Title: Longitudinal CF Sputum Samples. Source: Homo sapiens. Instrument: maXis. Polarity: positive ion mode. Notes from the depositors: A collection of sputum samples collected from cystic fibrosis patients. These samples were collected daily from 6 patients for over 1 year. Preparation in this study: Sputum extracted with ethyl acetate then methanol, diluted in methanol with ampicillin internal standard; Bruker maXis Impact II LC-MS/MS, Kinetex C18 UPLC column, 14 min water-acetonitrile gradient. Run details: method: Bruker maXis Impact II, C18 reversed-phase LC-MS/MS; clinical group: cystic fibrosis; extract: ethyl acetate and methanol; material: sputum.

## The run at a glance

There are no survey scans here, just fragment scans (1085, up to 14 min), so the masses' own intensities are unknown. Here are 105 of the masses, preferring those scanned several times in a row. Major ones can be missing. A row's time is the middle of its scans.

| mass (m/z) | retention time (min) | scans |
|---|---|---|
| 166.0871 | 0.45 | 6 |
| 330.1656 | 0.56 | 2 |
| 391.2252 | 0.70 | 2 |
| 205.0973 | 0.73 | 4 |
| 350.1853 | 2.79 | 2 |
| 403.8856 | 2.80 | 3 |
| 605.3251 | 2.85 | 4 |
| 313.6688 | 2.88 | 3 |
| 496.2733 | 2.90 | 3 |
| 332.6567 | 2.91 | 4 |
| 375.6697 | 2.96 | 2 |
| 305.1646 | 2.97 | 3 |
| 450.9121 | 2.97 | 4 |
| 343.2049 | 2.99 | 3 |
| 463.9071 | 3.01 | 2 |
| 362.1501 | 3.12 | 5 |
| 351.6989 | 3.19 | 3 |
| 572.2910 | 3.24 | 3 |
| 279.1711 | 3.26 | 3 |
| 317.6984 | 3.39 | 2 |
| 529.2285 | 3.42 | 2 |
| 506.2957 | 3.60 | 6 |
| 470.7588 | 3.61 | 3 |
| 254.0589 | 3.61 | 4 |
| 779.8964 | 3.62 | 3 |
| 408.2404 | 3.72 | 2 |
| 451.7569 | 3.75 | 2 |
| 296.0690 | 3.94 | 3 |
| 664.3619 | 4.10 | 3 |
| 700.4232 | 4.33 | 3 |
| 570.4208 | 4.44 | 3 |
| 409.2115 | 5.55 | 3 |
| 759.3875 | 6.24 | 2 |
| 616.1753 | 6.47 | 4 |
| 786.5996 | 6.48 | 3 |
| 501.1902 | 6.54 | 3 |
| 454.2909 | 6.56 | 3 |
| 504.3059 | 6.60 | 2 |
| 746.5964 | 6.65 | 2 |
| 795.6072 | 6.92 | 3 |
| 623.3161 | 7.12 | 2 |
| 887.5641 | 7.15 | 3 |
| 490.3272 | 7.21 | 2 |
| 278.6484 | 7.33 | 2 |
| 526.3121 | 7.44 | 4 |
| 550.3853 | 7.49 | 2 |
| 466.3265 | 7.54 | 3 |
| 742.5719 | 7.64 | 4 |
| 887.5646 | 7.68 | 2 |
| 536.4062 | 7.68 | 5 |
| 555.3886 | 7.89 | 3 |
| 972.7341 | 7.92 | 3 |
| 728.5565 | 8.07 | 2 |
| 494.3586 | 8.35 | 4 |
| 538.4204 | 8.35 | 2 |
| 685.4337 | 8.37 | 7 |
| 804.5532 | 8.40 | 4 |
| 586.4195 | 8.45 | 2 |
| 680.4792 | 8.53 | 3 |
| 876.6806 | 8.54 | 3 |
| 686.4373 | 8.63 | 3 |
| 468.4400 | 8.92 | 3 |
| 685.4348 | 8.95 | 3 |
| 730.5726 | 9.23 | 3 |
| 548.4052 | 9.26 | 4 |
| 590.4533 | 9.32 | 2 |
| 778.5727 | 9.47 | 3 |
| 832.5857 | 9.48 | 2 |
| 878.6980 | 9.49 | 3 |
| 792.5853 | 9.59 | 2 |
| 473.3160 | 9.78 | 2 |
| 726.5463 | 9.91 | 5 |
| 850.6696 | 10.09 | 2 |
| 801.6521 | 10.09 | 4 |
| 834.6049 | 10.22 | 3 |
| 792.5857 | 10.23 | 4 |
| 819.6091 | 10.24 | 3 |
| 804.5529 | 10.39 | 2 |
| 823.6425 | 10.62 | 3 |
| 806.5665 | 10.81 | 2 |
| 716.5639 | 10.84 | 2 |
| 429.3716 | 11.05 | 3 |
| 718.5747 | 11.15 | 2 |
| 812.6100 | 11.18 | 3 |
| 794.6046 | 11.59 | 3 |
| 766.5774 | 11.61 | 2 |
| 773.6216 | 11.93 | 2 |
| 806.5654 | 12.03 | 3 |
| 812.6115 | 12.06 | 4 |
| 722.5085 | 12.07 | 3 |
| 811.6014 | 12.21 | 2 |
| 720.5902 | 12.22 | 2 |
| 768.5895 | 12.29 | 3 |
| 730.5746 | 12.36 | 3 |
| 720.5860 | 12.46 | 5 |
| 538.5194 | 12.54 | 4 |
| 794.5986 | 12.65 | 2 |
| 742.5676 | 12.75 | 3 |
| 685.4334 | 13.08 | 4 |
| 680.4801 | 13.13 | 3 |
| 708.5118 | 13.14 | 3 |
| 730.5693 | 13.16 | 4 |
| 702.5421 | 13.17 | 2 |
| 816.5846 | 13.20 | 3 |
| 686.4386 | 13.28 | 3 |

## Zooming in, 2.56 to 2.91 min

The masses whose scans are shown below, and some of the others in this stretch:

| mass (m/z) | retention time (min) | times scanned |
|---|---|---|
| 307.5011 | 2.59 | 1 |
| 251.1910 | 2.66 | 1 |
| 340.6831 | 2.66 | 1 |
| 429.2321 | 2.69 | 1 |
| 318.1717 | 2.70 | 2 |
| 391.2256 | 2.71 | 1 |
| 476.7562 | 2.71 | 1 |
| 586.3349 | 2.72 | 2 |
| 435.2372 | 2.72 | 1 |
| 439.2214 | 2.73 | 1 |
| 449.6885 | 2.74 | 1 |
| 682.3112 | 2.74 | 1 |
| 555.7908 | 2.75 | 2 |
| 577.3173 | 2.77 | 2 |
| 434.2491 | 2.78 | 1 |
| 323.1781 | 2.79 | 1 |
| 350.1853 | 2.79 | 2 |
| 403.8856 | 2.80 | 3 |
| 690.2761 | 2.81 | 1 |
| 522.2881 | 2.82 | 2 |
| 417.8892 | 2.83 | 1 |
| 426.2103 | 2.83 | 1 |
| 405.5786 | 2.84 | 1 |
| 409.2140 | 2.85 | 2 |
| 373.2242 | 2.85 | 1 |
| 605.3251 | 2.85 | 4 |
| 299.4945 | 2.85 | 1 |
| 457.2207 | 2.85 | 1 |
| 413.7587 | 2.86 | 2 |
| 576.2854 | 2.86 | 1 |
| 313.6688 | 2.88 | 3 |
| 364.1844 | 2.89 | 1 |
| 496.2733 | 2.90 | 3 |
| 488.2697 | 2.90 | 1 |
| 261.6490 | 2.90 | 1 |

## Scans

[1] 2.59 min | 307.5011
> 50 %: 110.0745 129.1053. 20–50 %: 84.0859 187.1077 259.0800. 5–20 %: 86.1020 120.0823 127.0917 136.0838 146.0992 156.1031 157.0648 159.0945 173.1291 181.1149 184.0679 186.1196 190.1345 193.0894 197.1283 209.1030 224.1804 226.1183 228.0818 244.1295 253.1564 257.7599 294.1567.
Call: Formula: undetermined. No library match.

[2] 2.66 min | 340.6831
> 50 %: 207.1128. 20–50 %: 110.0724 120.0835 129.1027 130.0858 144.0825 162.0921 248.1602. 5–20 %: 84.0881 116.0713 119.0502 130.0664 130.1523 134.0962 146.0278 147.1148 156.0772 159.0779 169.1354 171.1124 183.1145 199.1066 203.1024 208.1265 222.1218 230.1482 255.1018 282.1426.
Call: Low-mass fragments fit 134.0962 C9H12N+, 129.1027 C6H13N2O+, 116.0713 C5H10NO2+. Formula: undetermined. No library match.

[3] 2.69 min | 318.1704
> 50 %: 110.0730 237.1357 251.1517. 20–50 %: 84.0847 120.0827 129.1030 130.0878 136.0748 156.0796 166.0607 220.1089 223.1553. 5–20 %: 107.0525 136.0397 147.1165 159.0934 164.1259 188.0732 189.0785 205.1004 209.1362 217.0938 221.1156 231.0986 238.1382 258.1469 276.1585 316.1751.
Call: Low-mass fragments fit 147.1165 C11H15+, 129.1030 C6H13N2O+. Formula: undetermined. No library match.

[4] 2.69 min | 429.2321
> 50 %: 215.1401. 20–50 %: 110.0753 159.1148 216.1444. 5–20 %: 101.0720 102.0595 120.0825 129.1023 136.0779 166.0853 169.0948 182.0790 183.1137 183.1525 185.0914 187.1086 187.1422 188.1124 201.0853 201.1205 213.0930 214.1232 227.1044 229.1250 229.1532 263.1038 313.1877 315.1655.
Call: Best ion formula, uncertain: C19H33N4O7+. This scan alone may not settle the call.

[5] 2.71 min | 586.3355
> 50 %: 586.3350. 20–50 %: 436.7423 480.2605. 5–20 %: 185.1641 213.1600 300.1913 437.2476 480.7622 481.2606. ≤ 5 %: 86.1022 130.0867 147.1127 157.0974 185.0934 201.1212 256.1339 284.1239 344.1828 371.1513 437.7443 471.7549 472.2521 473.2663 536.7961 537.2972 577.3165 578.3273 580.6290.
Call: Low-mass fragments fit 147.1127 C6H15N2O2+, 130.0867 C6H12NO2+. Formula: undetermined. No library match.

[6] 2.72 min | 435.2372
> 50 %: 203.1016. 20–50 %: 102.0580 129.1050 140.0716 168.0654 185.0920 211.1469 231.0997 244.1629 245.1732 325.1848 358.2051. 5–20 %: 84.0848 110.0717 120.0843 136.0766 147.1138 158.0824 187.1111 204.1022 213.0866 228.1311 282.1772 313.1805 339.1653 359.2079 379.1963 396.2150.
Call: Reads as magnesium adduct ion (MgC15H38N3O8Na+). (p = 0.59)

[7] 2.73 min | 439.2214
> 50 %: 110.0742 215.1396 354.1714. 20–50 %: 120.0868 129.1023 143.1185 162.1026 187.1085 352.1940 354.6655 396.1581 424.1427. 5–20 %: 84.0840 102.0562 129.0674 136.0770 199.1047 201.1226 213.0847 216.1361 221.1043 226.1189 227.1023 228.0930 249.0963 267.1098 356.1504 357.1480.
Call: Low-mass fragments fit 162.1026 C9H12N3+, 143.1185 C7H15N2O+. Formula: undetermined. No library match.

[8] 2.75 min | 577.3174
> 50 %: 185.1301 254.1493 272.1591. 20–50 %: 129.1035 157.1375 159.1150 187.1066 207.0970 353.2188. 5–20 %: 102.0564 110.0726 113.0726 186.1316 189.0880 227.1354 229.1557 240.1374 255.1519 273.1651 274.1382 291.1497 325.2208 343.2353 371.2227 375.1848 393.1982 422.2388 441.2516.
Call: Ion C24H45N6O10+, likely [M+H]+ of C24H44N6O10; structure open. (p = 0.86).
Fragment ions:
  422.2388 C19H36NO9+
  393.1982 C15H29N4O8+
  375.1848 C10H27N6O9+
  343.2353 C16H31N4O4+
  325.2208 C11H29N6O5+
  291.1497 C19H19N2O+
  274.1382 C9H18N6O4+•
  272.1591 C10H20N6O3+•
  229.1557 C11H21N2O3+
  227.1354 C6H19N4O5+

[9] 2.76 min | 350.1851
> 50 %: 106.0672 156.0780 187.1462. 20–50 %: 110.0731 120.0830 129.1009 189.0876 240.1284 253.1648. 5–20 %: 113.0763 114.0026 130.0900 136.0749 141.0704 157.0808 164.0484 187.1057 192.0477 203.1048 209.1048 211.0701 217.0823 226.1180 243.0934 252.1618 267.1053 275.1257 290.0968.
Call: Best ion formula, uncertain: C21H24N3O2+. Some main peaks are unassigned, so the spectrum may be mixed.

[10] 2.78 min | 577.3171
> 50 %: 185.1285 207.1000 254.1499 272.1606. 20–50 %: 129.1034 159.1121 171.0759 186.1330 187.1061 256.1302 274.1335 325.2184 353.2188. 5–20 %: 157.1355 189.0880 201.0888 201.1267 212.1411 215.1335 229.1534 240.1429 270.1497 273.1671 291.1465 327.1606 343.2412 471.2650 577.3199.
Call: Ion C24H45N6O10+, likely [M+H]+ of C24H44N6O10; structure open. (p = 0.85).
Fragment ions:
  577.3199 C24H45N6O10+ precursor
  471.2650 C18H39N4O10+
  291.1465 C14H19N4O3+
  274.1335 C18H16N3+
  273.1671 C10H21N6O3+
  272.1606 C12H22N3O4+
  270.1497 C17H20NO2+
  256.1302 C11H18N3O4+
  254.1499 C12H20N3O3+
  207.1000 C8H11N6O+
  201.1267 C12H15N3+•
  201.0888 C9H9N6+
  185.1285 C9H17N2O2+
  171.0759 C7H11N2O3+
  129.1034 C6H13N2O+

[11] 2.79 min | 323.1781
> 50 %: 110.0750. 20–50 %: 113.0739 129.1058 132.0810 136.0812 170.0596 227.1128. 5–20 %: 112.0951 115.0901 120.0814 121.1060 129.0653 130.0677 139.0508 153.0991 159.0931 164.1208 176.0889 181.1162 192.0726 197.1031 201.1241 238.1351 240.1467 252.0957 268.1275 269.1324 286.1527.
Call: Low-mass fragments fit 132.0810 C9H10N+, 129.0653 C5H9N2O2+, 120.0814 C8H10N+. Often a marker: 120.0814 (phenylalanine immonium); isomers are possible. Formula: undetermined. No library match.

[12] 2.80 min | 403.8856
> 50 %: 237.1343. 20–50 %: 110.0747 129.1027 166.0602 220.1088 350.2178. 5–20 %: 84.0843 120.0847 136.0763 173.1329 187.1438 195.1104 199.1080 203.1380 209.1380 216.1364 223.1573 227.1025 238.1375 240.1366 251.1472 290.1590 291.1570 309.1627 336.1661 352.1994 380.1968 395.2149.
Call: Low-mass fragments fit 173.1329 C13H17+, 136.0763 C8H10NO+, 129.1027 C6H13N2O+. Formula: undetermined. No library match.

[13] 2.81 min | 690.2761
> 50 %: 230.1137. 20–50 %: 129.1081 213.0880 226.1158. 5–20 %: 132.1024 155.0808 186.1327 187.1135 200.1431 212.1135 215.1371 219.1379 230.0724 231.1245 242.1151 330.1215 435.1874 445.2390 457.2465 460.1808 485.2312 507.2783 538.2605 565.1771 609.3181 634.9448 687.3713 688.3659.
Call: Ion C27H44N7O12S+, likely [M+H]+ of C27H43N7O12S; structure open. This scan alone may not settle the call. (p = 0.73).
Fragment ions:
  230.1137 C9H16N3O4+
  226.1158 C5H16N5O5+
  200.1431 C14H18N+
  155.0808 C5H9N5O+•
  132.1024 C6H14NO2+

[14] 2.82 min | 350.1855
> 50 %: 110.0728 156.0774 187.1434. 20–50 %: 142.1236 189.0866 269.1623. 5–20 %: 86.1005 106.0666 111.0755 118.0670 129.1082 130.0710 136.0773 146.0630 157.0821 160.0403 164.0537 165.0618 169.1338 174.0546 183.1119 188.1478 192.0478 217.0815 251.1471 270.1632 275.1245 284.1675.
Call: Low-mass fragments fit 142.1236 C8H16NO+. Formula: undetermined. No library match.

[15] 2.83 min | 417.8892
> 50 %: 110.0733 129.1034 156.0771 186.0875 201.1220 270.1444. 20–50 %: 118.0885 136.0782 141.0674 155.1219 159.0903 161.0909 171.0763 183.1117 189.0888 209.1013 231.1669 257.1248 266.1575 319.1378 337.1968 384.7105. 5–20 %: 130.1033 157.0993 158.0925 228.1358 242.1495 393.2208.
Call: Low-mass fragments fit 171.0763 C7H11N2O3+, 158.0925 C6H12N3O2+, 129.1034 C6H13N2O+. Formula: undetermined. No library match.

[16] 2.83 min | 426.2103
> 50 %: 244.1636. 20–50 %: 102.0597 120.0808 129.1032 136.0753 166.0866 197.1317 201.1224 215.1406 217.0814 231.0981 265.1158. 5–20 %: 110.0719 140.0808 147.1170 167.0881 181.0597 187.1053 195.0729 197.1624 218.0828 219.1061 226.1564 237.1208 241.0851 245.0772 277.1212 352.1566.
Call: Best ion formula, uncertain: C22H28N5O4+. This scan alone may not settle the call.

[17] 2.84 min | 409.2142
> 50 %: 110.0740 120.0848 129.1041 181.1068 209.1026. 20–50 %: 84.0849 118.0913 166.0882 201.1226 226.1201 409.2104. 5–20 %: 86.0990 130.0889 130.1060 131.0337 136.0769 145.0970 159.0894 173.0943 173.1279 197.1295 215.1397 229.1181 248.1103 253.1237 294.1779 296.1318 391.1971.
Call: Low-mass fragments fit 145.0970 C6H13N2O2+. Formula: undetermined. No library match.

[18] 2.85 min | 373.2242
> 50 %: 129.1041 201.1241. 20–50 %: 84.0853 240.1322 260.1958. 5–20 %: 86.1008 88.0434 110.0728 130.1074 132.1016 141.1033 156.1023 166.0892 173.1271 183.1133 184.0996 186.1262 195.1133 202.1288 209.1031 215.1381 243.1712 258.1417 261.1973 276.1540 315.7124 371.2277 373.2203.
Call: Low-mass fragments fit 156.1023 C8H14NO2+, 141.1033 C7H13N2O+. Formula: undetermined. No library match.

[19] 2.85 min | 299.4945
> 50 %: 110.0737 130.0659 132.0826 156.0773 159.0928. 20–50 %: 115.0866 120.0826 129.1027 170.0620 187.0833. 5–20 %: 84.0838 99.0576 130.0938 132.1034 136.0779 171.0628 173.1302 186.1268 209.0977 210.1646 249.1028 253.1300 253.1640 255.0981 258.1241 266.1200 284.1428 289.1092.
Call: Formula: undetermined. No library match.

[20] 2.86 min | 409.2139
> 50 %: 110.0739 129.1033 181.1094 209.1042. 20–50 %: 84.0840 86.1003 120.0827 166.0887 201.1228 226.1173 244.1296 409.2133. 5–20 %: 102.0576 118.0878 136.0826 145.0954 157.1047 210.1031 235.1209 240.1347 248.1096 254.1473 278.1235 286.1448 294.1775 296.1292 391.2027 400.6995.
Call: Low-mass fragments fit 129.1033 C6H13N2O+. Formula: undetermined. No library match.

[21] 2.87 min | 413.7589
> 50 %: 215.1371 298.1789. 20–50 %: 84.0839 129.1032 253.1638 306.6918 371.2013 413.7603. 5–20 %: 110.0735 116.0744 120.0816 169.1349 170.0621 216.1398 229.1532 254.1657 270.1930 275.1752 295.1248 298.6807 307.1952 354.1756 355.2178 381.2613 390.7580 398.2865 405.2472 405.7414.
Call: Low-mass fragments fit 129.1032 C6H13N2O+, 120.0816 C8H10N+. Formula: undetermined. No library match.

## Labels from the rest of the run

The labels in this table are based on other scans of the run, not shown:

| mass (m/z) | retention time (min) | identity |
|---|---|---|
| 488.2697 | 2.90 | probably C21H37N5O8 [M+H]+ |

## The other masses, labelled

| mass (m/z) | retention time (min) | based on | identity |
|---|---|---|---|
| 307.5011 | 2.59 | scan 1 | no label |
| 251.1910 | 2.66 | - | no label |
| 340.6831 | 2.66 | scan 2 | no label |
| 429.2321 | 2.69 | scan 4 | tentatively C19H33N4O7+ |
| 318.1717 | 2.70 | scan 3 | no label |
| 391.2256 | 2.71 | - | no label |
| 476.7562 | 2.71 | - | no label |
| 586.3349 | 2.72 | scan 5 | no label |
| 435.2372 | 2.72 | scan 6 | probably a magnesium adduct ion |
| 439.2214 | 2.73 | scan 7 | no label |
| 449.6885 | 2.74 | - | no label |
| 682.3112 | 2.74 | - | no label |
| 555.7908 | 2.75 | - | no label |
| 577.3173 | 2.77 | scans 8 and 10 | probably C24H44N6O10 [M+H]+ |
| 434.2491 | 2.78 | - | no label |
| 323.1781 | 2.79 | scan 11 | no label |
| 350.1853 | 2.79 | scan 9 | tentatively C21H24N3O2+ (the spectrum may be mixed) |
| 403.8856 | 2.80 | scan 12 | no label |
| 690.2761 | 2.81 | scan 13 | probably C27H43N7O12S [M+H]+ |
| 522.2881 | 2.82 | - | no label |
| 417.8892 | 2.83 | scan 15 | no label |
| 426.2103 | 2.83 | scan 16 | tentatively C22H28N5O4+ |
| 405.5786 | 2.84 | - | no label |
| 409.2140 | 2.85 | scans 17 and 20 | no label |
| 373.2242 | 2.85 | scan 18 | no label |
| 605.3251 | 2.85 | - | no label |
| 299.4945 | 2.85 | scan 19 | no label |
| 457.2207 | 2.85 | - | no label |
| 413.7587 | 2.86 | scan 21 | no label |
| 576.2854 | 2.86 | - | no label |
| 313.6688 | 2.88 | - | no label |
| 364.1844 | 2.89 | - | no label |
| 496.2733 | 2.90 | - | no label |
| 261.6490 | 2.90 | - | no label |